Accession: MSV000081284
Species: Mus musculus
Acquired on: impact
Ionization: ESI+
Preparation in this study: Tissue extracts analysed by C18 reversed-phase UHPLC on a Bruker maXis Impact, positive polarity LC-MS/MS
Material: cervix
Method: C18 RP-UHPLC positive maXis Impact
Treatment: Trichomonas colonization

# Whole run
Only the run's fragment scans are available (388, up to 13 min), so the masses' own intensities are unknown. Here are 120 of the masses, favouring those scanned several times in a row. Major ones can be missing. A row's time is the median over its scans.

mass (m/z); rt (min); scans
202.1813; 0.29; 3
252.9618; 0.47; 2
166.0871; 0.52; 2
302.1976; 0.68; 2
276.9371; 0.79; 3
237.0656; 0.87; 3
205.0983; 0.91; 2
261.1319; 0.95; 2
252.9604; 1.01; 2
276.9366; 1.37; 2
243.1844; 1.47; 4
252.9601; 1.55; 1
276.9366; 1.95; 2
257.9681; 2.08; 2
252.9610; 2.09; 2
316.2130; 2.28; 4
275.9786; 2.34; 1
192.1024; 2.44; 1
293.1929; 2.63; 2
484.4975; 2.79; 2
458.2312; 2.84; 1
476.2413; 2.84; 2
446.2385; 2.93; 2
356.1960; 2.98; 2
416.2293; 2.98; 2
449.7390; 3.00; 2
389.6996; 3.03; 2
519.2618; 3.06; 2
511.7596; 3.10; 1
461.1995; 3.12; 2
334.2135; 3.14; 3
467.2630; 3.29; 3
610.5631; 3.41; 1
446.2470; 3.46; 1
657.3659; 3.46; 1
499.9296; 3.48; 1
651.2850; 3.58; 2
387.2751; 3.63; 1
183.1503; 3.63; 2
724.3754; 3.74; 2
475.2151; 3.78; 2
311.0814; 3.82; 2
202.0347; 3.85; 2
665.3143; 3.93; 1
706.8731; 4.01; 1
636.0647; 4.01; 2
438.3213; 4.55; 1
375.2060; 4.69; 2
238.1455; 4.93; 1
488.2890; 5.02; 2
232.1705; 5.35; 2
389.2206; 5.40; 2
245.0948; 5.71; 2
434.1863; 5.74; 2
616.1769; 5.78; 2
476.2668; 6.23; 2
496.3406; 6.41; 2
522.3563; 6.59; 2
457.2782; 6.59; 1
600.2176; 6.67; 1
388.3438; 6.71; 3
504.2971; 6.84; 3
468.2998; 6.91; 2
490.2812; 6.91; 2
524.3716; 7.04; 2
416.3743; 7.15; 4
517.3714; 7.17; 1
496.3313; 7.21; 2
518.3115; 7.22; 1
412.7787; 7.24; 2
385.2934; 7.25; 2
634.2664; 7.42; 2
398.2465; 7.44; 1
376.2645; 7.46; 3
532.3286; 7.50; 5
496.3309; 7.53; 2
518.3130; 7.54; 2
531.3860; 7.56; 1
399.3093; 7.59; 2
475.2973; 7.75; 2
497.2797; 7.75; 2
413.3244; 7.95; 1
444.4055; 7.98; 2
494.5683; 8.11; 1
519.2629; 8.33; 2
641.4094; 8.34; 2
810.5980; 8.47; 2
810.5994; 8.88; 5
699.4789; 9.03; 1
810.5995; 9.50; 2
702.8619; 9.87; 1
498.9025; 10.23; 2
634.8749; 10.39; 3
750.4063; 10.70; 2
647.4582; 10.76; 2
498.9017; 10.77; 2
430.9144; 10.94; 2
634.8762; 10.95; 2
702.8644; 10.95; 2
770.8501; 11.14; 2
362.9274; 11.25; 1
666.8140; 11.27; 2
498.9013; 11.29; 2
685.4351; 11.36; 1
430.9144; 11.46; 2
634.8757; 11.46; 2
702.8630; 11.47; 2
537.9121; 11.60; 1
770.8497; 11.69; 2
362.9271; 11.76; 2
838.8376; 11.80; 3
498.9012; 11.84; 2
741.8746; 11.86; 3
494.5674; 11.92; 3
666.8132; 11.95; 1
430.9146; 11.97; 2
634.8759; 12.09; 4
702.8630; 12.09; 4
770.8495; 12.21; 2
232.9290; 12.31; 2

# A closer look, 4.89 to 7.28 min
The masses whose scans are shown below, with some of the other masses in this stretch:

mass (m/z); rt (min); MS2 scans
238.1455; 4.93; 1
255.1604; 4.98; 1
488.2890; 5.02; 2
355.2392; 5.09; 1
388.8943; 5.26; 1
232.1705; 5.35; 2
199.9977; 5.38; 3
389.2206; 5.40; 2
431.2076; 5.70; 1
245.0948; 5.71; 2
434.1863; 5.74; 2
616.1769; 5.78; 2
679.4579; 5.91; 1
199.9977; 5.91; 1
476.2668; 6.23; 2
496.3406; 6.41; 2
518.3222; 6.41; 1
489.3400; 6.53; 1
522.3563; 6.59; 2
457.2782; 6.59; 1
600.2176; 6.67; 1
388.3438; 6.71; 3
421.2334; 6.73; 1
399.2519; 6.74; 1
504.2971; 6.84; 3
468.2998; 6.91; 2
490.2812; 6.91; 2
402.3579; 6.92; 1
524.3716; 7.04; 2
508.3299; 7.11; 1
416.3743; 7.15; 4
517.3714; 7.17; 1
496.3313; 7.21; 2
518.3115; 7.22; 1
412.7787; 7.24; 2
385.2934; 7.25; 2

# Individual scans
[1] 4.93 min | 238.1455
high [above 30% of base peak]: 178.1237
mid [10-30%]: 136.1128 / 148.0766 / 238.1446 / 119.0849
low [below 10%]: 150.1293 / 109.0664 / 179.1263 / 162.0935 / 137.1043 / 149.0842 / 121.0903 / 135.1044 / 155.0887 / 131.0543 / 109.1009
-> C13H20NO3+; most likely C13H19NO3 as [M+H]+. No structure assigned. (p = 0.85).
Peak formulas, by exact mass:
  238.1446 precursor
  178.1237 C11H16NO+ (C2H4O2 lost)
  150.1293 C10H16N+ (C3H4O3 lost)
  148.0766 C9H10NO+ (C4H10O2 lost)
  136.1128 C9H14N+ (C4H6O3 lost)
  119.0849 C9H11+ (C4H9NO3 lost)

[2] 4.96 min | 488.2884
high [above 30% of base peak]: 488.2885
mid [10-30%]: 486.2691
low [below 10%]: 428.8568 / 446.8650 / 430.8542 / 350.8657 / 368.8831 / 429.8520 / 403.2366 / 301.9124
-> Tentative composition C28H39N3NaO3+. A better scan would help confirm this.

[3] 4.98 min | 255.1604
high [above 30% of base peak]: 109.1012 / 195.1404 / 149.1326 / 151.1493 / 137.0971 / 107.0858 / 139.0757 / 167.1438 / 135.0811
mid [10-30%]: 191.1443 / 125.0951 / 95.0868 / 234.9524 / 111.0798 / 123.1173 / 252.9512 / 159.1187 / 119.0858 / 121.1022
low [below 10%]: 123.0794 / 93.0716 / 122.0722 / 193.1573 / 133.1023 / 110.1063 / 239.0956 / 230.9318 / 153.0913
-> C14H23O4+; most likely C14H22O4 as [M+H]+. No structure assigned. (p = 0.88).
Peak formulas, by exact mass:
  191.1443 C13H19O+ (CH2O2 + H2O lost)
  167.1438 C11H19O+ (C3H4O3 lost)
  153.0913 C9H13O2+ (C5H10O2 lost)
  151.1493 C11H19+ (C3H4O4 lost)
  149.1326 C11H17+ (C3H6O4 lost)
  139.0757 C8H11O2+ (C6H12O2 lost)
  137.0971 C9H13O+ (C5H10O3 lost)
  135.0811 C9H11O+ (C5H12O3 lost)
  133.1023 C10H13+ (C4H10O4 lost)
  123.1173 C9H15+ (C5H8O4 lost)
  121.1022 C9H13+ (C5H10O4 lost)
  119.0858 C9H11+ (C5H12O4 lost)
  111.0798 C7H11O+ (C7H12O3 lost)
  109.1012 C8H13+ (C6H10O4 lost)
  107.0858 C8H11+ (C6H12O4 lost)
  95.0868 C7H11+ (C7H12O4 lost)

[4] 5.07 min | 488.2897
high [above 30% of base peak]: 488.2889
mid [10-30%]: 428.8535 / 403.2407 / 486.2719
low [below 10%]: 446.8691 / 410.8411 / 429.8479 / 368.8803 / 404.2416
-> Tentative composition C28H39N3NaO3+. A better scan would help confirm this.

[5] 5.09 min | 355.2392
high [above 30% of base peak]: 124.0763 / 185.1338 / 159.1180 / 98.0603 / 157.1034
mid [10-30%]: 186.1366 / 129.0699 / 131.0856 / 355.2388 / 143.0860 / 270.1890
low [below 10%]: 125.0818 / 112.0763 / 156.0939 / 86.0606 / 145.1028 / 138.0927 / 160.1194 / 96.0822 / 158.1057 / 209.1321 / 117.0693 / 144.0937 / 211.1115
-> Tentative composition C22H31N2O2+. (p = 0.77).
Peak formulas, by exact mass:
  355.2388 precursor
  209.1321 C16H17+ (C6H14N2O2 lost)
  185.1338 C14H17+ (C8H14N2O2 lost)
  159.1180 C12H15+ (C10H16N2O2 lost)
  145.1028 C11H13+
  143.0860 C11H11+
  138.0927 C8H12NO+
  131.0856 C10H11+
  129.0699 C10H9+
  124.0763 C7H10NO+
  117.0693 C9H9+
  112.0763 C6H10NO+
  98.0603 C5H8NO+
  96.0822 C6H10N+
  86.0606 C4H8NO+

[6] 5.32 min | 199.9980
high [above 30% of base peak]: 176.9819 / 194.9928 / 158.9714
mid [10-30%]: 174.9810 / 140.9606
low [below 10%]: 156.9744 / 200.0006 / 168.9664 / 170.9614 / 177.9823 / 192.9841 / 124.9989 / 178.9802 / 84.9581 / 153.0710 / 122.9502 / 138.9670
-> Reads as inorganic or metal-containing ion. (p = 0.80)

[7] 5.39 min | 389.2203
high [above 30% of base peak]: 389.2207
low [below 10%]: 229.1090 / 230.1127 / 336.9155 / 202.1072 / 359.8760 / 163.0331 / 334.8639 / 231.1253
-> Tentative composition C23H30N2NaO2+. A better scan would help confirm this.

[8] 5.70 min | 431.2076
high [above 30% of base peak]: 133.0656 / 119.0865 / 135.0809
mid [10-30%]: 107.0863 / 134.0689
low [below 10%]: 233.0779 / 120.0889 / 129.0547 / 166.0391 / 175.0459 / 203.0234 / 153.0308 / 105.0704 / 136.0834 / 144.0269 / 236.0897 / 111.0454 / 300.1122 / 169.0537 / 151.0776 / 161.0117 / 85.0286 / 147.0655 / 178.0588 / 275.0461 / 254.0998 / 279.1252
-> C24H31O7+; most likely C24H30O7 as [M+H]+. No structure assigned. (p = 0.84).
Peak formulas, by exact mass:
  135.0809 C9H11O+
  133.0656 C9H9O+
  129.0547 C6H9O3+
  119.0865 C9H11+
  107.0863 C8H11+
  105.0704 C8H9+

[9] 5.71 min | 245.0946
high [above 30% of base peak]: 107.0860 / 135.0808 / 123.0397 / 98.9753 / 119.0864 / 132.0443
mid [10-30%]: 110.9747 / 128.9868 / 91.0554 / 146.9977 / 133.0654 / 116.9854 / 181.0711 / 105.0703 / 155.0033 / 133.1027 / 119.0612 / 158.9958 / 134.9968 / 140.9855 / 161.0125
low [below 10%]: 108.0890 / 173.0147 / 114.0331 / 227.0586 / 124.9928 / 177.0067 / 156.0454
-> Small ions: 133.1027 C10H13+, 119.0864 C9H11+, 107.0860 C8H11+, 105.0703 C8H9+, 91.0554 C7H7+. Commonly read as 91.0554 (benzyl or tropylium), though other structures fit. No confident formula. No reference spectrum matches.

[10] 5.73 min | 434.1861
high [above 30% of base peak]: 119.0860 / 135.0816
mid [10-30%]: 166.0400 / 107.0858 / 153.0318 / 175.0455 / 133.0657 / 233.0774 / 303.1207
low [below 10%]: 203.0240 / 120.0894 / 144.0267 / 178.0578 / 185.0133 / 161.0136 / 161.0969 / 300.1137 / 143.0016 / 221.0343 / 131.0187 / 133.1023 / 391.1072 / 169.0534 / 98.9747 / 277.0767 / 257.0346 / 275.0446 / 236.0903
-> Small ions: 135.0816 C9H11O+, 119.0860 C9H11+, 107.0858 C8H11+. No confident formula. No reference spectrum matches.

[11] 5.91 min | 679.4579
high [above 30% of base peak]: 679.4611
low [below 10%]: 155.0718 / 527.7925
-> Tentatively PPG (11), CC(O)COC(C)COC(C)COC(C)COC(C)COC(C)COC(C)COC(C)COC(C)COC(C)COC(C)CO (C33H68O12, [M+Na]+). This ion alone may not settle the call. (p = 0.61).
Peak formulas, by exact mass:
  679.4611 precursor
  155.0718 C8H11O3+

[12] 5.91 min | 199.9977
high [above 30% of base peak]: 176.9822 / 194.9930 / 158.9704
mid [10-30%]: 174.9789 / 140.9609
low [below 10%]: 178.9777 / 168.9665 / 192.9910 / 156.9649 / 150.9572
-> Reads as inorganic or metal-containing ion. (p = 0.80)

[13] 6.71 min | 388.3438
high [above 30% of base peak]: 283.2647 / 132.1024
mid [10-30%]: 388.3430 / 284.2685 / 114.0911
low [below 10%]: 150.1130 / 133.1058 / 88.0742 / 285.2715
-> Likely 2-[bis(2-hydroxyethyl)amino]ethyl hexadecanoate, CCCCCCCCCCCCCCCC(=O)OCCN(CCO)CCO or a close isomer (C22H45NO4, [M+H]+). (p = 0.71). Class: Fatty Acyls.
Peak formulas, by exact mass:
  388.3430 precursor
  283.2647 C18H35O2+ (C4H11NO2 lost)
  150.1130 C6H16NO3+
  132.1024 C6H14NO2+
  114.0911 C6H12NO+

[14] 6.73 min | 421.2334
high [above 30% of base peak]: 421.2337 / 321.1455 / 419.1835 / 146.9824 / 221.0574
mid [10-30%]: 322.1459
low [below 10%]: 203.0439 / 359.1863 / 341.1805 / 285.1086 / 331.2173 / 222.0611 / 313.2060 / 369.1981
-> C18H39NaO7P+; most likely C18H39O7P as [M+Na]+. No structure assigned.

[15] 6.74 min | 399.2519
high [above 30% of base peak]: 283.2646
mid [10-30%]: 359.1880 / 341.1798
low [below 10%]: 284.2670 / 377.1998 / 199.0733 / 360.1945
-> Elutes with scan 14, and the two masses fit one molecule, C18H39O7P, as [M+Na]+ there and [M+H]+ here. The ion is then C18H40O7P+.

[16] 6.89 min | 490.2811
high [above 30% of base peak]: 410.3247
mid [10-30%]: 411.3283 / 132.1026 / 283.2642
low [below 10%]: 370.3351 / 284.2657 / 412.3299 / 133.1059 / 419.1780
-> C22H45NNaO7S+; most likely C22H45NO7S as [M+Na]+. No structure assigned. (p = 0.83).
Peak formulas, by exact mass:
  410.3247 C22H45NNaO4+ (SO3 lost)
  283.2642 C18H35O2+
  132.1026 C6H14NO2+
Ranked candidates for C22H45NO7S [M+Na]+:
  CCCCCCCCCCCCCCCC(=O)OCCN(CCO)CCOS(=O)(=O)O (in silico), p=0.20
  something else, p=0.80

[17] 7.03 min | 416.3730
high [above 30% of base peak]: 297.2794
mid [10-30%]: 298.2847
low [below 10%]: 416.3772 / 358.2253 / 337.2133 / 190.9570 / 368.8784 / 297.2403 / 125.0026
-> C24H50NO4+; most likely C24H50NO4 as [M]+. No structure assigned. (p = 0.81).
Peak formulas, by exact mass:
  416.3772 precursor
  297.2794 C19H37O2+ (C5H13NO2 lost)
Ranked candidates for C24H50NO4 [M]+:
  CCCCCCCCCCCCCCCCC(=O)OCC[N+](C)(CCO)CCO (in silico), p=0.13
  something else, p=0.87

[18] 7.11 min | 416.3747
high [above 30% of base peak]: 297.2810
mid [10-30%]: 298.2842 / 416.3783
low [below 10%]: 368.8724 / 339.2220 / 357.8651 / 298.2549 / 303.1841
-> C24H50NO4+; most likely C24H50NO4 as [M]+. No structure assigned. (p = 0.81).
Peak formulas, by exact mass:
  416.3783 precursor
  297.2810 C19H37O2+ (C5H13NO2 lost)
Ranked candidates for C24H50NO4 [M]+:
  CCCCCCCCCCCCCCCCC(=O)OCC[N+](C)(CCO)CCO (in silico), p=0.13
  something else, p=0.87

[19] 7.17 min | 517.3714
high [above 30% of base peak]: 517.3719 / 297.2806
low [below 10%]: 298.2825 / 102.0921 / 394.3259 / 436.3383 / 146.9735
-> Tentative composition C26H54NaO8+. This ion alone may not settle the call. (p = 0.72).
Peak formulas, by exact mass:
  517.3719 precursor
  297.2806 C19H37O2+

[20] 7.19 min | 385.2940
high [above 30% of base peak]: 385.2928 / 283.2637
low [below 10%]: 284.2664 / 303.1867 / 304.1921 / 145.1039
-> Tentative formulas, best first: C22H41O5+ 0.13. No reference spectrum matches.

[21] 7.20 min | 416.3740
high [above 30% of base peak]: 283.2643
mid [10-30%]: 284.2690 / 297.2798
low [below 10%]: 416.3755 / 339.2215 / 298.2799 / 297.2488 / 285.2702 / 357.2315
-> Tentative composition C24H50NO4+. A better scan would help confirm this. (p = 0.66).
Peak formulas, by exact mass:
  416.3755 precursor
  297.2798 C19H37O2+ (C5H13NO2 lost)
  283.2643 C18H35O2+ (C6H15NO2 lost)

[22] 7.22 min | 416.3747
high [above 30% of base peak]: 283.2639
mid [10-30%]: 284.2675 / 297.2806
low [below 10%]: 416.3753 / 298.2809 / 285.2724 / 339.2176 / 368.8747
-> Tentative composition C24H50NO4+. (p = 0.71).
Peak formulas, by exact mass:
  416.3753 precursor
  297.2806 C19H37O2+ (C5H13NO2 lost)
  283.2639 C18H35O2+ (C6H15NO2 lost)

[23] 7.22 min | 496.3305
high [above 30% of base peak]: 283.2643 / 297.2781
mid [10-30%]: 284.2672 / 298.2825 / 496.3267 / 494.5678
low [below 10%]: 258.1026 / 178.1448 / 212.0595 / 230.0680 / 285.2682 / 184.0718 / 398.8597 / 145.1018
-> Tentative formulas, best first: C24H50NO7S+ 0.11. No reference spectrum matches.

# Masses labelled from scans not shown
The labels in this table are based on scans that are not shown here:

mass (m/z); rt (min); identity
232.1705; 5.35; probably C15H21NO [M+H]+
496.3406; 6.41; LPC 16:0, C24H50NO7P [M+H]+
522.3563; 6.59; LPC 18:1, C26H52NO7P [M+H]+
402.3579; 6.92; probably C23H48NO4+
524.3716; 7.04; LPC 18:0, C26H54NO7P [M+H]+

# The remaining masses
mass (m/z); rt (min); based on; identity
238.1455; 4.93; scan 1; probably C13H19NO3 [M+H]+
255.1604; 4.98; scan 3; probably C14H22O4 [M+H]+
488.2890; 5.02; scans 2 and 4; tentatively C28H39N3NaO3+
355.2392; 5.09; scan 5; tentatively C22H31N2O2+
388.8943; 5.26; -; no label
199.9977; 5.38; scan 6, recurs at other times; probably an inorganic or metal-containing ion (perhaps background, or a peak's tail)
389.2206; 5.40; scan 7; tentatively C23H30N2NaO2+
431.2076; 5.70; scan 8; probably C24H30O7 [M+H]+
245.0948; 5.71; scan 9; no label
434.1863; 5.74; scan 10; no label
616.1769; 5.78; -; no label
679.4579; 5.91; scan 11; tentatively PPG (11), C33H68O12 [M+Na]+, usually a lab contaminant
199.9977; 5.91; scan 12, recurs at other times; probably an inorganic or metal-containing ion (perhaps background, or a peak's tail)
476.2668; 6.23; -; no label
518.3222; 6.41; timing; probably [M+Na]+ of the molecule that gives 496.3406 (LPC 16:0)
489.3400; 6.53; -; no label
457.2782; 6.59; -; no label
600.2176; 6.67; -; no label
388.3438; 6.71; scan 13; likely 2-[bis(2-hydroxyethyl)amino]ethyl hexadecanoate or an isomer, C22H45NO4 [M+H]+, usually a lab contaminant
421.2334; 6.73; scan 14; probably C18H39O7P [M+Na]+
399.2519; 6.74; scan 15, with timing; probably [M+H]+ of the molecule that gives 421.2334 (C18H39O7P)
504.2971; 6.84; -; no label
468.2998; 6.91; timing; probably [M+H]+ of the molecule that gives 490.2812 (C22H45NO7S)
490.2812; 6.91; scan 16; probably C22H45NO7S [M+Na]+
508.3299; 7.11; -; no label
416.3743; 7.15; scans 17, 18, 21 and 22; probably C24H50NO4 [M]+
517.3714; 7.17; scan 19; tentatively C26H54NaO8+
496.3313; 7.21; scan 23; no label
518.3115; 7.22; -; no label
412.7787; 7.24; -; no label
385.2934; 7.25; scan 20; no label

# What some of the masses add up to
- At 6.41 min, 2 masses probably come from one molecule, LPC 16:0 (C24H50NO7P): 496.3406 [M+H]+ and 518.3222 [M+Na]+.
- At 6.73 min, 2 masses probably come from one molecule, C18H39O7P: 421.2334 [M+Na]+ and 399.2519 [M+H]+.
- At 6.91 min, 2 masses probably come from one molecule, C22H45NO7S: 490.2812 [M+Na]+ and 468.2998 [M+H]+.